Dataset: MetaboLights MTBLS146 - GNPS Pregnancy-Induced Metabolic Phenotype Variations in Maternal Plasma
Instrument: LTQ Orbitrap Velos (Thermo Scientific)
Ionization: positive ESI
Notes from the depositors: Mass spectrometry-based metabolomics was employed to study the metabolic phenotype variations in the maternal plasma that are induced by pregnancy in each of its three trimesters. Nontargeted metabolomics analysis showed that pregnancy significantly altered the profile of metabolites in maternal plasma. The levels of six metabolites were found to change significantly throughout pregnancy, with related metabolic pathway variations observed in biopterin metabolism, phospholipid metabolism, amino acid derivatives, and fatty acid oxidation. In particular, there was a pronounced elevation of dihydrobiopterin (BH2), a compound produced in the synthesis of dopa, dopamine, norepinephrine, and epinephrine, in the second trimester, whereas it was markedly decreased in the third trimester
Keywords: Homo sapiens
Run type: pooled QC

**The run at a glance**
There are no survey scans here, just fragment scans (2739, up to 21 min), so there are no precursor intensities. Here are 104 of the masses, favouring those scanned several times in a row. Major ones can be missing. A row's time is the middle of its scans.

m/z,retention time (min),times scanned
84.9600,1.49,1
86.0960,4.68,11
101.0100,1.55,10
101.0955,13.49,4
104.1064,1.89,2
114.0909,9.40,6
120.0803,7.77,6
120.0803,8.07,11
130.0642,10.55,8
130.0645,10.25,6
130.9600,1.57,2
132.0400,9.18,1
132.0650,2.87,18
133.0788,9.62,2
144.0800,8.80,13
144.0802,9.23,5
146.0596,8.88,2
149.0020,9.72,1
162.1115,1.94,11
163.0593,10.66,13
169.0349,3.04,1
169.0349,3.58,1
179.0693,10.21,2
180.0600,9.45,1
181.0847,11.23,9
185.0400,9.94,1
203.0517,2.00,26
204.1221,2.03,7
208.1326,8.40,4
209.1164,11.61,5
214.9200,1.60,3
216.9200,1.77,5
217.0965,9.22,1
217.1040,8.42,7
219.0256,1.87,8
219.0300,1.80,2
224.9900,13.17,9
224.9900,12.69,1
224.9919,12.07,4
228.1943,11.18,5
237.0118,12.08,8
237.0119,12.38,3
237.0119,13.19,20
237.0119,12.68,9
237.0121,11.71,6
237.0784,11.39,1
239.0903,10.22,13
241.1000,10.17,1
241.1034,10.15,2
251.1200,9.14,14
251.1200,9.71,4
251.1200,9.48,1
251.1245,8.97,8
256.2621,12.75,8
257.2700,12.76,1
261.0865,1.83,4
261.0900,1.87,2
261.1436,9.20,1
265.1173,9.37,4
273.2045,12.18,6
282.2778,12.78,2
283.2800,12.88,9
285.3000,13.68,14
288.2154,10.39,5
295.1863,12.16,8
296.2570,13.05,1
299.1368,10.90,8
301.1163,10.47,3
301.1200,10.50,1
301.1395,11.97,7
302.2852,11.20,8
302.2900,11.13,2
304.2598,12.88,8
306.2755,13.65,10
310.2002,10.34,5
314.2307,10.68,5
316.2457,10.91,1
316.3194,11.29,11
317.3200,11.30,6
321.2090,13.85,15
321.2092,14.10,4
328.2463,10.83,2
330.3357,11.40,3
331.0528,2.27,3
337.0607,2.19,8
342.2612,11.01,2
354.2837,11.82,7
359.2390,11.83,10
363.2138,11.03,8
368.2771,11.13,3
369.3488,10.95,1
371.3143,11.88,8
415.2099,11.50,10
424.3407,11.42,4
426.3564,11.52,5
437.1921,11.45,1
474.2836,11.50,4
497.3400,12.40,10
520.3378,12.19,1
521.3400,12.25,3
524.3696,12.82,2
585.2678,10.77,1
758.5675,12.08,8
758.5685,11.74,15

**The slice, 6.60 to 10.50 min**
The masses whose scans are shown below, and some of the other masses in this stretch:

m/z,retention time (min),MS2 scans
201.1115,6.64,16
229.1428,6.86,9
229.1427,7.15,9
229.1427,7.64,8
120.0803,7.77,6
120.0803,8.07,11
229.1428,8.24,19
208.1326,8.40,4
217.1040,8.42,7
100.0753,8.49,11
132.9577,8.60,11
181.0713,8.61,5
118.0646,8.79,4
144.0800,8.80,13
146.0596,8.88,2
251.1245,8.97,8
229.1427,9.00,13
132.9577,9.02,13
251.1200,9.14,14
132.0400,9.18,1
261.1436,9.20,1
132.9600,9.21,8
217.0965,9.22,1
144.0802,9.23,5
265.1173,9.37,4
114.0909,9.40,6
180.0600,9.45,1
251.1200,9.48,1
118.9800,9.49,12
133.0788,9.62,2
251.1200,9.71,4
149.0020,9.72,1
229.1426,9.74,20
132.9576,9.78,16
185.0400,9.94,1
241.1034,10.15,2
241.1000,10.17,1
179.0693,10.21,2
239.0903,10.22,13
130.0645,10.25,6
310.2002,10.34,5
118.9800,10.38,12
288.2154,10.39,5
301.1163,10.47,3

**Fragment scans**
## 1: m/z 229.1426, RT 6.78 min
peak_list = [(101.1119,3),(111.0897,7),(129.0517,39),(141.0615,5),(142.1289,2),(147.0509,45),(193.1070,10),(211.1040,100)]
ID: Tentative composition C12H21O4+. A better scan would help confirm this. Some main peaks are unassigned, so the spectrum may be mixed.

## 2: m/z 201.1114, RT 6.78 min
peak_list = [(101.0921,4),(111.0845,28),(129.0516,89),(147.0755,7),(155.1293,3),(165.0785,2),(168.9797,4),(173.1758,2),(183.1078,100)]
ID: Tentative composition C10H17O4+. A better scan would help confirm this. Some main peaks are unassigned, so the spectrum may be mixed.

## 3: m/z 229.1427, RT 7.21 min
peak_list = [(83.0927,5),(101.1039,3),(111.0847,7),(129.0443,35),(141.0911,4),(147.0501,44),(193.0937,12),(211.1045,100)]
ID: Tentative composition C12H21O4+. A better scan would help confirm this. Some main peaks are unassigned, so the spectrum may be mixed.

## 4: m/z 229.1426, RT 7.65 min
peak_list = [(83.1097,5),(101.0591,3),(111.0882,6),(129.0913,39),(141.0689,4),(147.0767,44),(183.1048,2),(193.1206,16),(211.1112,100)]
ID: Tentative composition C12H21O4+. A better scan would help confirm this. Some main peaks are unassigned, so the spectrum may be mixed.

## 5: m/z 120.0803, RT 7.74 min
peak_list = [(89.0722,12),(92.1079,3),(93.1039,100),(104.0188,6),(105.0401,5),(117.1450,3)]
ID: Tentative composition C8H10N+. A better scan would help confirm this. Some main peaks are unassigned, so the spectrum may be mixed.

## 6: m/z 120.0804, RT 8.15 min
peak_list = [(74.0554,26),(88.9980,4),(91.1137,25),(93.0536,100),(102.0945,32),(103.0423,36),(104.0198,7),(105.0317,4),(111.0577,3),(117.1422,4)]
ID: Tentative composition C8H10N+. A better scan would help confirm this. Some main peaks are unassigned, so the spectrum may be mixed.

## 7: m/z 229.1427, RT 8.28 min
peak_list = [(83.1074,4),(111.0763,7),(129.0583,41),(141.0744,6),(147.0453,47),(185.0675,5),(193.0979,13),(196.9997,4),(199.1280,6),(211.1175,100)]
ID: Tentative composition C12H21O4+. A better scan would help confirm this. Some main peaks are unassigned, so the spectrum may be mixed.

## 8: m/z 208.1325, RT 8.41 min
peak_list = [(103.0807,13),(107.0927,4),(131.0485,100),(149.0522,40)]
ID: Tentative composition C12H18NO2+.
Peak assignments: 131.0485 = C9H7O+

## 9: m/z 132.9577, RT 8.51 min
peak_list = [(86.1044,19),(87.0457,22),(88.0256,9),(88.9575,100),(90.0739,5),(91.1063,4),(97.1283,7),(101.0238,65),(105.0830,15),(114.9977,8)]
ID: Reads as inorganic or metal-containing ion. A better scan would help confirm this.

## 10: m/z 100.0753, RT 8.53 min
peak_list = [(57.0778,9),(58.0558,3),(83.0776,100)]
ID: Composition C5H10NO+; not identified further. A better scan would help confirm this. Some main peaks are unassigned, so the spectrum may be mixed.

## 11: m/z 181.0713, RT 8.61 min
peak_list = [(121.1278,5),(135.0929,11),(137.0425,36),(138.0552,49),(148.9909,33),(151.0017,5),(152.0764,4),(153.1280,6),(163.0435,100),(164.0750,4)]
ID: Tentative composition C7H9N4O2+. A better scan would help confirm this. Some main peaks are unassigned, so the spectrum may be mixed.

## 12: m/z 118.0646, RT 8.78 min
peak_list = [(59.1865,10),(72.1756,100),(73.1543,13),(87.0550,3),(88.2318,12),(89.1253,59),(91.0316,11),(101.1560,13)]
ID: Tentative composition C8H8N+. A better scan would help confirm this. Some main peaks are unassigned, so the spectrum may be mixed.

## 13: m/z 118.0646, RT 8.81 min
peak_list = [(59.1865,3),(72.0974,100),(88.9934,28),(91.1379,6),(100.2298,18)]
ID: Tentative composition C8H8N+. A better scan would help confirm this. Some main peaks are unassigned, so the spectrum may be mixed.

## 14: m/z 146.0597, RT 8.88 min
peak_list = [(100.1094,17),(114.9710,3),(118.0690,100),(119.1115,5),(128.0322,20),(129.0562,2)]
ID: Tentative composition C9H8NO+. A better scan would help confirm this. Some main peaks are unassigned, so the spectrum may be mixed.

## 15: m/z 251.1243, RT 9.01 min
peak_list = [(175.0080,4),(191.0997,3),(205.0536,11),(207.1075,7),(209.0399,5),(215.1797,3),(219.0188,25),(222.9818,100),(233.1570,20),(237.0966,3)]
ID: Tentative composition C12H20NaO4+. Another ion of the same compound would help confirm this. Some main peaks are unassigned, so the spectrum may be mixed.

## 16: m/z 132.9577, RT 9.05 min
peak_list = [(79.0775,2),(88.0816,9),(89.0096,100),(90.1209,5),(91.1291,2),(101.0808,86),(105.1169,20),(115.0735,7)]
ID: Reads as inorganic or metal-containing ion. A better scan would help confirm this.

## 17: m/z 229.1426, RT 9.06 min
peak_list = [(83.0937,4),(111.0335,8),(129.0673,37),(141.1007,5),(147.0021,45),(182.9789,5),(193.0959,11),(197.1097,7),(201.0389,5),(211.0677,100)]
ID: Tentative composition C12H21O4+. A better scan would help confirm this. Some main peaks are unassigned, so the spectrum may be mixed.

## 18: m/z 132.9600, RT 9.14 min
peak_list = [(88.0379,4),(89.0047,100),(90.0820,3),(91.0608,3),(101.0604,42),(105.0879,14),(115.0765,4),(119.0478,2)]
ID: Reads as inorganic or metal-containing ion. A better scan would help confirm this.

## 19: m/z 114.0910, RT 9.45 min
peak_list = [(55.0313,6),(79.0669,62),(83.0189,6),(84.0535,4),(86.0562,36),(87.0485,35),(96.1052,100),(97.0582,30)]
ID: Tentative composition C6H12NO+. A better scan would help confirm this. Some main peaks are unassigned, so the spectrum may be mixed.

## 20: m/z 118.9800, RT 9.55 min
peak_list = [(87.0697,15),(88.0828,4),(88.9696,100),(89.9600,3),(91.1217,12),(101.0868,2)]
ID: Reads as inorganic or metal-containing ion. A better scan would help confirm this.

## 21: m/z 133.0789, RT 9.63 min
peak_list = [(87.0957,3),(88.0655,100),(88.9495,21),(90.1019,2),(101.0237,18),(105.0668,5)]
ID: Tentative composition C5H13N2S+. A better scan would help confirm this. Some main peaks are unassigned, so the spectrum may be mixed.

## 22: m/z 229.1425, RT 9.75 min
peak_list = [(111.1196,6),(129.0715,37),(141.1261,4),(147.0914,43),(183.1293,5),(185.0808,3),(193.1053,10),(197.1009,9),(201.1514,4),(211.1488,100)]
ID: Tentative composition C12H21O4+. A better scan would help confirm this. Some main peaks are unassigned, so the spectrum may be mixed.

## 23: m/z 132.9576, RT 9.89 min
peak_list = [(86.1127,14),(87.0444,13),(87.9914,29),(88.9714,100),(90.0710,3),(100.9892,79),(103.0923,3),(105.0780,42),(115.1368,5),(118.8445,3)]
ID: Reads as inorganic or metal-containing ion. A better scan would help confirm this.

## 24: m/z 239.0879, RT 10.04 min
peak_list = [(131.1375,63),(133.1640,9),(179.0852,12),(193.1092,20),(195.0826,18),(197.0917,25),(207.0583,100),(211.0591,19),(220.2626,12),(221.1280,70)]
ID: Reads as siloxane background ion. A better scan would help confirm this.

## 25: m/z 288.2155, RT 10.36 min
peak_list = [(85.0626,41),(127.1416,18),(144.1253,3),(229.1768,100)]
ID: Composition C15H30NO4+; not identified further. A better scan would help confirm this. Some main peaks are unassigned, so the spectrum may be mixed.

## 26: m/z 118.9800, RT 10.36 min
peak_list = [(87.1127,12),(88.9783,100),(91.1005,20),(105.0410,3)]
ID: Reads as inorganic or metal-containing ion. A better scan would help confirm this.

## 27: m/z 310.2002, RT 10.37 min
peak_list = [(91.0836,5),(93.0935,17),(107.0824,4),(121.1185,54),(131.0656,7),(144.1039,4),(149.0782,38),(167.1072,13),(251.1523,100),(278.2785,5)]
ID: Tentative composition C15H29NNaO4+. Another ion of the same compound would help confirm this. Some main peaks are unassigned, so the spectrum may be mixed.

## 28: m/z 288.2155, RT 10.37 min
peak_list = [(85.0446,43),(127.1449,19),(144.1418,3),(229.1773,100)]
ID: Composition C15H30NO4+; not identified further. A better scan would help confirm this. Some main peaks are unassigned, so the spectrum may be mixed.

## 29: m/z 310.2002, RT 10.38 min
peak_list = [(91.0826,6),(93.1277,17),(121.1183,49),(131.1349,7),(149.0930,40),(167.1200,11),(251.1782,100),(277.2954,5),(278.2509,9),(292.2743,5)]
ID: Tentative composition C15H29NNaO4+. Another ion of the same compound would help confirm this. Some main peaks are unassigned, so the spectrum may be mixed.

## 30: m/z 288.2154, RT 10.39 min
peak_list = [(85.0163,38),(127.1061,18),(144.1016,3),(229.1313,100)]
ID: Tentative composition C15H30NO4+. A better scan would help confirm this.

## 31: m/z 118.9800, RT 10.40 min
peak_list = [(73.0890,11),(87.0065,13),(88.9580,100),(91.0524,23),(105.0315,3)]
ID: Reads as inorganic or metal-containing ion. A better scan would help confirm this.

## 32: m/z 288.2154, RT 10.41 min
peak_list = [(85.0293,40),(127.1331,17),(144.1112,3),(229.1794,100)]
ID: Tentative composition C15H30NO4+.
Peak assignments: 85.0293 = C4H5O2+ | 229.1794 = C13H25O3+ (C2H5NO lost)

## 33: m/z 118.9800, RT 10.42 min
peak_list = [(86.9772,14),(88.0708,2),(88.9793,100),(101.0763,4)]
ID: Reads as inorganic or metal-containing ion. A better scan would help confirm this.

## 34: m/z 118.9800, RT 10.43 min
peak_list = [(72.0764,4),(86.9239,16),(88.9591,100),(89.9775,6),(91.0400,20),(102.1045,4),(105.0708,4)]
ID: Reads as inorganic or metal-containing ion. A better scan would help confirm this.

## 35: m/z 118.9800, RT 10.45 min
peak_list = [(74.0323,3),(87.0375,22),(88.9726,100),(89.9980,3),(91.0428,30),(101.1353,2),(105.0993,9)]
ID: Reads as inorganic or metal-containing ion. A better scan would help confirm this.

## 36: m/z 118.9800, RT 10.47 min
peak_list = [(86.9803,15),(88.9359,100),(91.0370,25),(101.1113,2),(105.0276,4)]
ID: Reads as inorganic or metal-containing ion.

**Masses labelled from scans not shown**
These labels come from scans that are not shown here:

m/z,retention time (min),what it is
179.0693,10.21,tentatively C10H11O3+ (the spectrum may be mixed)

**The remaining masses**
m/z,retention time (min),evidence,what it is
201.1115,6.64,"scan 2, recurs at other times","tentatively C10H17O4+ (the spectrum may be mixed) (perhaps background, or a peak's tail)"
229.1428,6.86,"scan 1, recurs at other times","tentatively C12H21O4+ (the spectrum may be mixed) (perhaps background, or a peak's tail)"
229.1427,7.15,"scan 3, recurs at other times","tentatively C12H21O4+ (the spectrum may be mixed) (perhaps background, or a peak's tail)"
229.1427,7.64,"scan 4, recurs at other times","tentatively C12H21O4+ (the spectrum may be mixed) (perhaps background, or a peak's tail)"
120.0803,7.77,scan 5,tentatively C8H10N+ (the spectrum may be mixed)
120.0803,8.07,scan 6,tentatively C8H10N+ (the spectrum may be mixed)
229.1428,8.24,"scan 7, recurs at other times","tentatively C12H21O4+ (the spectrum may be mixed) (perhaps background, or a peak's tail)"
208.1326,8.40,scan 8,tentatively C12H18NO2+
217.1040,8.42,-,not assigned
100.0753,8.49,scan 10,probably C5H10NO+ (the spectrum may be mixed)
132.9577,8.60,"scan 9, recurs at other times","probably an inorganic or metal-containing ion (perhaps background, or a peak's tail)"
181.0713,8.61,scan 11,tentatively C7H9N4O2+ (the spectrum may be mixed)
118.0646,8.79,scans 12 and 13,tentatively C8H8N+ (the spectrum may be mixed)
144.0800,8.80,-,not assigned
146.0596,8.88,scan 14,tentatively C9H8NO+ (the spectrum may be mixed)
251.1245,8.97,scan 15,tentatively C12H20NaO4+ (the spectrum may be mixed)
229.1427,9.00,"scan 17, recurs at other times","tentatively C12H21O4+ (the spectrum may be mixed) (perhaps background, or a peak's tail)"
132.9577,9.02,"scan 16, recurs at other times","probably an inorganic or metal-containing ion (perhaps background, or a peak's tail)"
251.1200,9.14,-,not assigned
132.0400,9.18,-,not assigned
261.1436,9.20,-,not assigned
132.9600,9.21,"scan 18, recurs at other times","probably an inorganic or metal-containing ion (perhaps background, or a peak's tail)"
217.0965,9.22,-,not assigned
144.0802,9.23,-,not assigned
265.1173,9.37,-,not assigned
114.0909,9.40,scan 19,tentatively C6H12NO+ (the spectrum may be mixed)
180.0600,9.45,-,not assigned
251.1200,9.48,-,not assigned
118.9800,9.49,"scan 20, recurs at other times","probably an inorganic or metal-containing ion (perhaps background, or a peak's tail)"
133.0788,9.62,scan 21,tentatively C5H13N2S+ (the spectrum may be mixed)
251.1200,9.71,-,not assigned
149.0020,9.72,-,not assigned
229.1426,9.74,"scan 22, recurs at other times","tentatively C12H21O4+ (the spectrum may be mixed) (perhaps background, or a peak's tail)"
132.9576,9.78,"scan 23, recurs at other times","probably an inorganic or metal-containing ion (perhaps background, or a peak's tail)"
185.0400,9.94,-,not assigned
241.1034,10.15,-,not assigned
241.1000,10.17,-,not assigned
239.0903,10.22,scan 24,probably a siloxane background ion
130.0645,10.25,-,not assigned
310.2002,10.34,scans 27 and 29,tentatively C15H29NNaO4+ (the spectrum may be mixed)
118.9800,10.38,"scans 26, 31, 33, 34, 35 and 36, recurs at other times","probably an inorganic or metal-containing ion (perhaps background, or a peak's tail)"
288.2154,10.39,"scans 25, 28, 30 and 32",probably C15H30NO4+ (the spectrum may be mixed)
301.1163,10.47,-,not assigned